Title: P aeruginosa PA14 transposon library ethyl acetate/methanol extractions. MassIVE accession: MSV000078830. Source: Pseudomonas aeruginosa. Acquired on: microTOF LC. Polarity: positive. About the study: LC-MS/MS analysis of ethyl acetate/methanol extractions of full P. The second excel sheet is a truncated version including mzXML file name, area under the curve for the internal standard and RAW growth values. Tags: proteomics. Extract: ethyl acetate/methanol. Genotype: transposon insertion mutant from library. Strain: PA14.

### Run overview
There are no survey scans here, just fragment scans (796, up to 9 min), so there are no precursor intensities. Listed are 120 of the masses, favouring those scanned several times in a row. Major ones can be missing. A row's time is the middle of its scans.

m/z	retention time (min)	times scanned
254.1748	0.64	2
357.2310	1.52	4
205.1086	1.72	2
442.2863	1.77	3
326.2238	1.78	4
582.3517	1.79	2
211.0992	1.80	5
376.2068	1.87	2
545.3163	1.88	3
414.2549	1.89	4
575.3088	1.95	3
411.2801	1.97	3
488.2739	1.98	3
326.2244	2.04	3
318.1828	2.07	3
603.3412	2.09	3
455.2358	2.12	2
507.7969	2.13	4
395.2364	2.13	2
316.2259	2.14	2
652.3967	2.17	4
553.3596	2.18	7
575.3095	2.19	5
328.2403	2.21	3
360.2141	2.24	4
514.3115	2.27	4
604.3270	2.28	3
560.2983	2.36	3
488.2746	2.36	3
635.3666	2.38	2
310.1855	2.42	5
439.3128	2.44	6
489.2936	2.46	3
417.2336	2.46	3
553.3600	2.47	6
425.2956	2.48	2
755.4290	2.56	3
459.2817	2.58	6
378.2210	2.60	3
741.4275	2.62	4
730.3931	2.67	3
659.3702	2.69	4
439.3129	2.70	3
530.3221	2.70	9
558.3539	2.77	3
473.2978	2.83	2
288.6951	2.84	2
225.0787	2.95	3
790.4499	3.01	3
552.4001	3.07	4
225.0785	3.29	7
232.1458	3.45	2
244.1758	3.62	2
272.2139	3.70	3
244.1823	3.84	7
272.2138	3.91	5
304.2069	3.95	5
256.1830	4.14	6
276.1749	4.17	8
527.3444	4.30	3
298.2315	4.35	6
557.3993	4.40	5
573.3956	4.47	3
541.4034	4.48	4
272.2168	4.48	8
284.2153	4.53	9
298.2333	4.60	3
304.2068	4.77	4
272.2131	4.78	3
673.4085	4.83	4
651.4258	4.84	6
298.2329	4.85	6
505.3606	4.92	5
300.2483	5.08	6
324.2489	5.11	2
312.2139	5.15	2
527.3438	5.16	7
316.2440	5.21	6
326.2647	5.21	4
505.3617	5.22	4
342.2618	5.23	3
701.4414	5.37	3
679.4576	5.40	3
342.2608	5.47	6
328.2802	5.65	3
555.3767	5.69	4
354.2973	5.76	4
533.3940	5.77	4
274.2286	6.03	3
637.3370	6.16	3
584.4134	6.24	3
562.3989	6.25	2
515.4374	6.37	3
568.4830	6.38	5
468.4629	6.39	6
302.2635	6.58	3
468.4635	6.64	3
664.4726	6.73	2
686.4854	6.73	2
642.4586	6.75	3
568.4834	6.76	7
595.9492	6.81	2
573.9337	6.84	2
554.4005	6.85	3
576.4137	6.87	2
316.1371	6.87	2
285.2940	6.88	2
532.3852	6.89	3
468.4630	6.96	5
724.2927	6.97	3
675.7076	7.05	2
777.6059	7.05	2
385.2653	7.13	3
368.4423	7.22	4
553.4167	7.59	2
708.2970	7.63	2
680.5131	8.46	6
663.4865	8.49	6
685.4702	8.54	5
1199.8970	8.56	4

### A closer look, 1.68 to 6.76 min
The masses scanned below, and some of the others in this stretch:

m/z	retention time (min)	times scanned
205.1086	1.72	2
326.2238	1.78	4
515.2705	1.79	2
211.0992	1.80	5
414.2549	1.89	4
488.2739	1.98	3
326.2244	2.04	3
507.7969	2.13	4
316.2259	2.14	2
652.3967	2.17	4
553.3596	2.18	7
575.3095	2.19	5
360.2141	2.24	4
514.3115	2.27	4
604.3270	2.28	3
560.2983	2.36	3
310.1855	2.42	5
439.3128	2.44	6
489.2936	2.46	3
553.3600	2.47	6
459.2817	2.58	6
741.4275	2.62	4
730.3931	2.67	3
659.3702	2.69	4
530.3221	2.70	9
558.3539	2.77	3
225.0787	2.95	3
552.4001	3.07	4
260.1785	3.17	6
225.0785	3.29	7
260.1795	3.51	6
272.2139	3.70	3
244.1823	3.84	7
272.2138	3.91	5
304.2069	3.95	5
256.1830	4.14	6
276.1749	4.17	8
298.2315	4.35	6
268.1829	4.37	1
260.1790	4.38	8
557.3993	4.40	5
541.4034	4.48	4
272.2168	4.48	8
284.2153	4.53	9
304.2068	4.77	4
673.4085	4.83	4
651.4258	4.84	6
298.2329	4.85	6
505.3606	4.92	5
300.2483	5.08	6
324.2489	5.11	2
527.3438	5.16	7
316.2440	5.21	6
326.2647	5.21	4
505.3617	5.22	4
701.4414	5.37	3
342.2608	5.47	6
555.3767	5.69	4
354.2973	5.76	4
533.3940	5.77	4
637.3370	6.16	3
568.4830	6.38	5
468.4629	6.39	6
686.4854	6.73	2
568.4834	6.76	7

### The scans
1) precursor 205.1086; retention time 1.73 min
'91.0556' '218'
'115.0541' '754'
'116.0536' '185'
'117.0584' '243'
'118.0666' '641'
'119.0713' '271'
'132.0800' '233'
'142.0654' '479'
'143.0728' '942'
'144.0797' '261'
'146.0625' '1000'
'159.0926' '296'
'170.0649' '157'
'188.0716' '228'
Reads as calcium adduct ion (CaC6H19N3O2+). Confidence 0.71.

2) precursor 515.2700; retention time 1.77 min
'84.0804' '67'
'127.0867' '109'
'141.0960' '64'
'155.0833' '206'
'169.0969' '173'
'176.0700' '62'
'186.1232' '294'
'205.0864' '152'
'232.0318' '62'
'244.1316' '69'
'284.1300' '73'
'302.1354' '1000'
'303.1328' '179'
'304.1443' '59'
Ion formula probably C27H39N4O4S+. This scan alone may not settle the call. Confidence 0.72.
Peak assignments:
- 303.1328 C16H19N2O4+
- 205.0864 C12H13O3+
- 186.1232 C8H16N3O2+
- 176.0700 C10H10NO2+
- 169.0969 C8H13N2O2+
- 155.0833 C7H11N2O2+
- 127.0867 C6H11N2O+
- 84.0804 C5H10N+
Candidates for C27H38N4O4S [M+H]+, with the chance of each:
- Cc1ncsc1-c1ccc(CNC(=O)C2CCCN2C(=O)C(NC(=O)OC(C)(C)C)C(C)(C)C)cc1, p=0.24
- other, p=0.76

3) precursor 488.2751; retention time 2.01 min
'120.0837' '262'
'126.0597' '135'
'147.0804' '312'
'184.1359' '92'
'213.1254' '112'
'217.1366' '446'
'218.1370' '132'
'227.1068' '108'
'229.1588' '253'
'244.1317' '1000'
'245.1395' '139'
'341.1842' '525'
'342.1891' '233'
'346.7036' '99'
Ion formula probably C21H38N5O8+. The call may need more than this one scan. Confidence 0.54.
Peak assignments:
- 229.1588 C16H21O+
- 227.1068 C15H15O2+
- 147.0804 C10H11O+

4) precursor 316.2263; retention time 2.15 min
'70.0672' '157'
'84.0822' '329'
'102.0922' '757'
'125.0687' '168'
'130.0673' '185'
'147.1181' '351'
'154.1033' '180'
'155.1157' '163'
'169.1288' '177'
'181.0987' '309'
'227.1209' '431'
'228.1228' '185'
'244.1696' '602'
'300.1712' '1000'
Ion formula probably C20H30NO2+. Much of the strong signal is not assigned to this ion.

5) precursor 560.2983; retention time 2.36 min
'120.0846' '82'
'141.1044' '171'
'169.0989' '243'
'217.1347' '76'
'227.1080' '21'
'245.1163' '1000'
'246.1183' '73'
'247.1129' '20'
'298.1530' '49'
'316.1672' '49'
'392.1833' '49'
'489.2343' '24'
Ion C24H42N5O10+, likely [M+H]+ of C24H41N5O10; structure open. This scan alone may not settle the call. Confidence 0.75.
Peak assignments:
- 245.1163 C15H17O3+
- 217.1347 C13H17N2O+
- 169.0989 C8H13N2O2+
Candidates for C24H41N5O10 [M+H]+, with the chance of each:
- CCC(C)C(NC(=O)C(CCC(=O)O)NC(=O)C(N)C(C)O)C(=O)N1CCCC1C(=O)NC(C(=O)O)C(C)O (in silico), p=0.09
- CC(C)CC(NC(=O)C(CCC(=O)O)NC(=O)C(N)C(C)O)C(=O)N1CCCC1C(=O)NC(C(=O)O)C(C)O (in silico), p=0.05
- other, p=0.86

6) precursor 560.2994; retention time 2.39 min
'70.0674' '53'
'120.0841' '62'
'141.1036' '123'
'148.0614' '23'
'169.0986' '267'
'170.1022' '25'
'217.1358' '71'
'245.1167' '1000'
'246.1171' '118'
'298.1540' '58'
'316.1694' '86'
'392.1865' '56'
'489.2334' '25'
Ion formula probably C24H42N5O10+. This scan alone may not settle the call. Confidence 0.58.
Peak assignments:
- 316.1694 C10H26N3O8+
- 246.1171 C8H16N5O4+
- 245.1167 C15H17O3+
- 217.1358 C13H17N2O+
- 169.0986 C8H13N2O2+
- 141.1036 C7H13N2O+
Candidates for C24H41N5O10 [M+H]+, with the chance of each:
- CCC(C)C(NC(=O)C(CCC(=O)O)NC(=O)C(N)C(C)O)C(=O)N1CCCC1C(=O)NC(C(=O)O)C(C)O (in silico), p=0.06
- CC(C)CC(NC(=O)C(CCC(=O)O)NC(=O)C(N)C(C)O)C(=O)N1CCCC1C(=O)NC(C(=O)O)C(C)O (in silico), p=0.04
- other, p=0.90

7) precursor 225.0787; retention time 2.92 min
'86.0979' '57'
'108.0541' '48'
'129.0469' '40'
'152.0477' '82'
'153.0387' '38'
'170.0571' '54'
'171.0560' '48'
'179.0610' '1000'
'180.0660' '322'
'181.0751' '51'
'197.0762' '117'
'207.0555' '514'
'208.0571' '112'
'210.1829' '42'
Ion formula probably C12H9N4O+.

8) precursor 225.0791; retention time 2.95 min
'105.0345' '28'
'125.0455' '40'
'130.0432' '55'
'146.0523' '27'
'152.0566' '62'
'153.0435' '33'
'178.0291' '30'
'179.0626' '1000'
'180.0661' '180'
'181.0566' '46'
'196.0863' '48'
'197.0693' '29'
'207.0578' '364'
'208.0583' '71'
Ion formula probably C12H9N4O+. Much of the strong signal is not assigned to this ion.

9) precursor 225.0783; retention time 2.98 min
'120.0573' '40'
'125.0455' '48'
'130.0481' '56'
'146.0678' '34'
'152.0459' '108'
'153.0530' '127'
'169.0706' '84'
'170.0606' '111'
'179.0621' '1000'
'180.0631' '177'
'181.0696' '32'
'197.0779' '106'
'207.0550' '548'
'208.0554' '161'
Ion formula probably C12H9N4O+.

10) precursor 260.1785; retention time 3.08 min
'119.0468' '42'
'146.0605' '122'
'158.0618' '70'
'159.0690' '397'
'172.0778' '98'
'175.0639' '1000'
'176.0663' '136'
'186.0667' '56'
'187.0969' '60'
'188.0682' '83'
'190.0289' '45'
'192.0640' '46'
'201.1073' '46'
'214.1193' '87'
Ion formula probably C15H22N3O+. The call may need more than this one scan.

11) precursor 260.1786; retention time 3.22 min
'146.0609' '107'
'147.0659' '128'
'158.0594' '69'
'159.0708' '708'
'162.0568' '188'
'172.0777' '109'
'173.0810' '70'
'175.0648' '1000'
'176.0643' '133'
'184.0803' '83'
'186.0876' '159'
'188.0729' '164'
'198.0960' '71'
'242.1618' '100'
Ion formula probably C15H22N3O+. The call may need more than this one scan.

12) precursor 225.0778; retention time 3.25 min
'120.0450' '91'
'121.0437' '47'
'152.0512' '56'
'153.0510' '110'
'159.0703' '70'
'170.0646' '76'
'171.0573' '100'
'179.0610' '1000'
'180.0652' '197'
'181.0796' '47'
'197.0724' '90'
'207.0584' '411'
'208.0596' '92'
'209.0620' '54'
Ion formula probably C12H9N4O+.

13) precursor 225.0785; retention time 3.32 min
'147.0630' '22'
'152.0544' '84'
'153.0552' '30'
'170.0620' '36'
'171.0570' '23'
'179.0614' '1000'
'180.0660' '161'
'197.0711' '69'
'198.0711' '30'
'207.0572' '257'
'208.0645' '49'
Ion formula probably C12H9N4O+. This scan alone may not settle the call.

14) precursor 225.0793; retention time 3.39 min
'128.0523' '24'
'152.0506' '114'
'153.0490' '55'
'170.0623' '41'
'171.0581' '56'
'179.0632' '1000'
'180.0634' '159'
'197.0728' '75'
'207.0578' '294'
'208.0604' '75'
Ion formula probably C12H9N4O+. Much of the strong signal is not assigned to this ion.

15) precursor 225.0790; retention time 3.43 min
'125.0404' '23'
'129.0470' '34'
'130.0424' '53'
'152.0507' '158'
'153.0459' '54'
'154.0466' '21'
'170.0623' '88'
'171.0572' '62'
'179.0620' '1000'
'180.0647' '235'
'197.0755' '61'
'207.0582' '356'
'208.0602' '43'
Ion formula probably C12H9N4O+.

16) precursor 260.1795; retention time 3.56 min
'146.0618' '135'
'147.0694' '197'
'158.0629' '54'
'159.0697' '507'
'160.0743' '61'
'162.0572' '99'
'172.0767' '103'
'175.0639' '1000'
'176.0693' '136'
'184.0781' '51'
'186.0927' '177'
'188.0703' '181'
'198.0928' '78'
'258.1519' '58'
Ion formula probably C15H22N3O+. The call may need more than this one scan.

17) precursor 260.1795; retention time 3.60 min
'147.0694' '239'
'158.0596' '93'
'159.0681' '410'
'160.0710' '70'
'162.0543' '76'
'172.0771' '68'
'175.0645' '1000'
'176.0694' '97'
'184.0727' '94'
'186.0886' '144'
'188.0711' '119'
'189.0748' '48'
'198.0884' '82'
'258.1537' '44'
Ion formula probably C15H22N3O+. The call may need more than this one scan.

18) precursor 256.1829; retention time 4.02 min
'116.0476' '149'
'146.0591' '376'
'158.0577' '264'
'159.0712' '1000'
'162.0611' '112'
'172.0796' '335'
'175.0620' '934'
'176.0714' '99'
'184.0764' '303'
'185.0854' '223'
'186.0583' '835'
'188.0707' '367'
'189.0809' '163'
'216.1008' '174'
Reads as calcium adduct ion (CaC12H28N2O+). This scan alone may not settle the call. Confidence 0.75.

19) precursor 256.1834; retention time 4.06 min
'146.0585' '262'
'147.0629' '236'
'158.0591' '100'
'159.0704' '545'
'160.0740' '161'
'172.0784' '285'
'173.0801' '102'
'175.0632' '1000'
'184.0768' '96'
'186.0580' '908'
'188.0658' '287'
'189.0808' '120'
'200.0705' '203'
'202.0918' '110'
Reads as calcium adduct ion (CaC12H28N2O+). This scan alone may not settle the call. Confidence 0.78.

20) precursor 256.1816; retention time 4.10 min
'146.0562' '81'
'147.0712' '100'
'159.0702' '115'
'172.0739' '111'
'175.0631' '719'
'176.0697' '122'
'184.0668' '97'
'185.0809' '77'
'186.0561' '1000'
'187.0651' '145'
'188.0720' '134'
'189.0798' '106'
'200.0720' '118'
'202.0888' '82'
Reads as calcium adduct ion (CaC12H28N2O+). Confidence 0.80.

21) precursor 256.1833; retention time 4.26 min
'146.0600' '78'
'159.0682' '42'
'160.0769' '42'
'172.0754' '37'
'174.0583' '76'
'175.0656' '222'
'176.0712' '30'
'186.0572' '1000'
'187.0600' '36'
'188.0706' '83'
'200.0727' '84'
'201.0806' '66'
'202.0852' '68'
Reads as calcium adduct ion (CaC12H28N2O+). Confidence 0.80.

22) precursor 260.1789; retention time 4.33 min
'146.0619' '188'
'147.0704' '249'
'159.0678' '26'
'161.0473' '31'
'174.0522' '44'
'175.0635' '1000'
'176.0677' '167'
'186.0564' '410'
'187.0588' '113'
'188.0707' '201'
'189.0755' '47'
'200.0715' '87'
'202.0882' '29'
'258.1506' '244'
Reads as calcium adduct ion (CaC11H28N2O2+). Confidence 0.64.

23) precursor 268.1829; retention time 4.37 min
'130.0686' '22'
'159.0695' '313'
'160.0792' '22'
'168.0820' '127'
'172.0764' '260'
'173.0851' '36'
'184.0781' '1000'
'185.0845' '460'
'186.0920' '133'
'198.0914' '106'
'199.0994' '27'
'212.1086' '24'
Reads as calcium adduct ion (CaC13H28N2O+). Confidence 0.77.

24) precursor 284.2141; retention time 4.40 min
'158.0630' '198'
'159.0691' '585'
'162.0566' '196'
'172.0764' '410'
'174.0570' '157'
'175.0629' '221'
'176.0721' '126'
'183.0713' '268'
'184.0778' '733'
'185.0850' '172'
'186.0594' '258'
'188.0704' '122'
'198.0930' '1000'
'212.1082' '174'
Reads as calcium adduct ion (CaC14H32N2O+). Confidence 0.91.

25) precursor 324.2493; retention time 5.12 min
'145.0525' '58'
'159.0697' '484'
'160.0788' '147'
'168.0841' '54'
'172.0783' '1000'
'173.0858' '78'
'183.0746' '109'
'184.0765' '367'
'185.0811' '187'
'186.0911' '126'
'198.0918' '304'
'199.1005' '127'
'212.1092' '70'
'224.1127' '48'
Reads as calcium adduct ion (CaC17H36N2O+). Confidence 0.70.

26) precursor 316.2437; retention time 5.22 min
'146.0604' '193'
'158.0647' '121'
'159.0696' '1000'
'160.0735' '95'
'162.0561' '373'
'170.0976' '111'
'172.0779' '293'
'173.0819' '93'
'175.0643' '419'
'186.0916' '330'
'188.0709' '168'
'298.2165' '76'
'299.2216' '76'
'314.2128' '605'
Reads as calcium adduct ion (CaC15H36N2O2+). Confidence 0.79.

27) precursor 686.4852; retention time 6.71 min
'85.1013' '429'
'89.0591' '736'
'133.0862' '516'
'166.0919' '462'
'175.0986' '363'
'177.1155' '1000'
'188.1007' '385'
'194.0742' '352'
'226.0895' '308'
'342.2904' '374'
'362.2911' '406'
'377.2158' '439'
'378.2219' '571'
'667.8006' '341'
Ion formula probably C37H68NO10+. Confidence 0.60.
Peak assignments:
- 377.2158 C18H33O8+
- 362.2911 C19H40NO5+
- 226.0895 C7H16NO7+
- 85.1013 C6H13+

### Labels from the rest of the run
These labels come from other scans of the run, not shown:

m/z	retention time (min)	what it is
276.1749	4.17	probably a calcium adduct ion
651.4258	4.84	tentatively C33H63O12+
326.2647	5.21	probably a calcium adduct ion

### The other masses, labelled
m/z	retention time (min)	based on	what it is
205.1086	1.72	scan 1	probably a calcium adduct ion
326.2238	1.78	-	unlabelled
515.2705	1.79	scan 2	tentatively C27H39N4O4S+
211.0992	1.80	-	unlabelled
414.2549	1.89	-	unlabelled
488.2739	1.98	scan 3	tentatively C21H38N5O8+
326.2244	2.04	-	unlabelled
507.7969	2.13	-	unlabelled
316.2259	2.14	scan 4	tentatively C20H30NO2+ (the spectrum may be mixed)
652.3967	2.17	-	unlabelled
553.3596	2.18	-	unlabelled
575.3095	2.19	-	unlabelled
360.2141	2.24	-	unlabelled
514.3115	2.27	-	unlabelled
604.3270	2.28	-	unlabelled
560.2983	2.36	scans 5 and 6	probably C24H41N5O10 [M+H]+
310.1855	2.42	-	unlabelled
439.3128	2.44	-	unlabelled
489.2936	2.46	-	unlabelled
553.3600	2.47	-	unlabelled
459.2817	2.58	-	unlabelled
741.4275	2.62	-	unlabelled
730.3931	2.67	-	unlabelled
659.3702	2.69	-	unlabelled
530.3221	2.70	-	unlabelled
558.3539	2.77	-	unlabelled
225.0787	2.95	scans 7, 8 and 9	tentatively C12H9N4O+
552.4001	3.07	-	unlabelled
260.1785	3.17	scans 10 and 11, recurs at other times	tentatively C15H22N3O+ (perhaps background, or a peak's tail)
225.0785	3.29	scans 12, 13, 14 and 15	tentatively C12H9N4O+
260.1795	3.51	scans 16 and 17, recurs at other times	tentatively C15H22N3O+ (perhaps background, or a peak's tail)
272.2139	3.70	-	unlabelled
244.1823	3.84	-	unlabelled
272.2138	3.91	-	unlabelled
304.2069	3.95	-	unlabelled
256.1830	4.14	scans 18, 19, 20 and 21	probably a calcium adduct ion
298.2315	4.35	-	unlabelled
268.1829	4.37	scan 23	probably a calcium adduct ion
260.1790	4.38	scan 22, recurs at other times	probably a calcium adduct ion (perhaps background, or a peak's tail)
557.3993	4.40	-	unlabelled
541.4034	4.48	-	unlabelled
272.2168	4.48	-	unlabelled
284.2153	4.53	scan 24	probably a calcium adduct ion
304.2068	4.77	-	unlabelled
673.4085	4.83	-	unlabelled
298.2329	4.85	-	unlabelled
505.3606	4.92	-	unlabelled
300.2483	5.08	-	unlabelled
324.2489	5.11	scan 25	probably a calcium adduct ion
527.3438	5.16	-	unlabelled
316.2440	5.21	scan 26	probably a calcium adduct ion
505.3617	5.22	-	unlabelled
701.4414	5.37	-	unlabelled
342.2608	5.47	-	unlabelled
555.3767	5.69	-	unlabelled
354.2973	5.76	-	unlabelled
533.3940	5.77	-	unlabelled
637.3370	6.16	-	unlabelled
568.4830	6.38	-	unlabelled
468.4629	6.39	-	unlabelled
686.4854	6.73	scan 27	tentatively C37H68NO10+, in a PEG-type series, so probably a contaminant
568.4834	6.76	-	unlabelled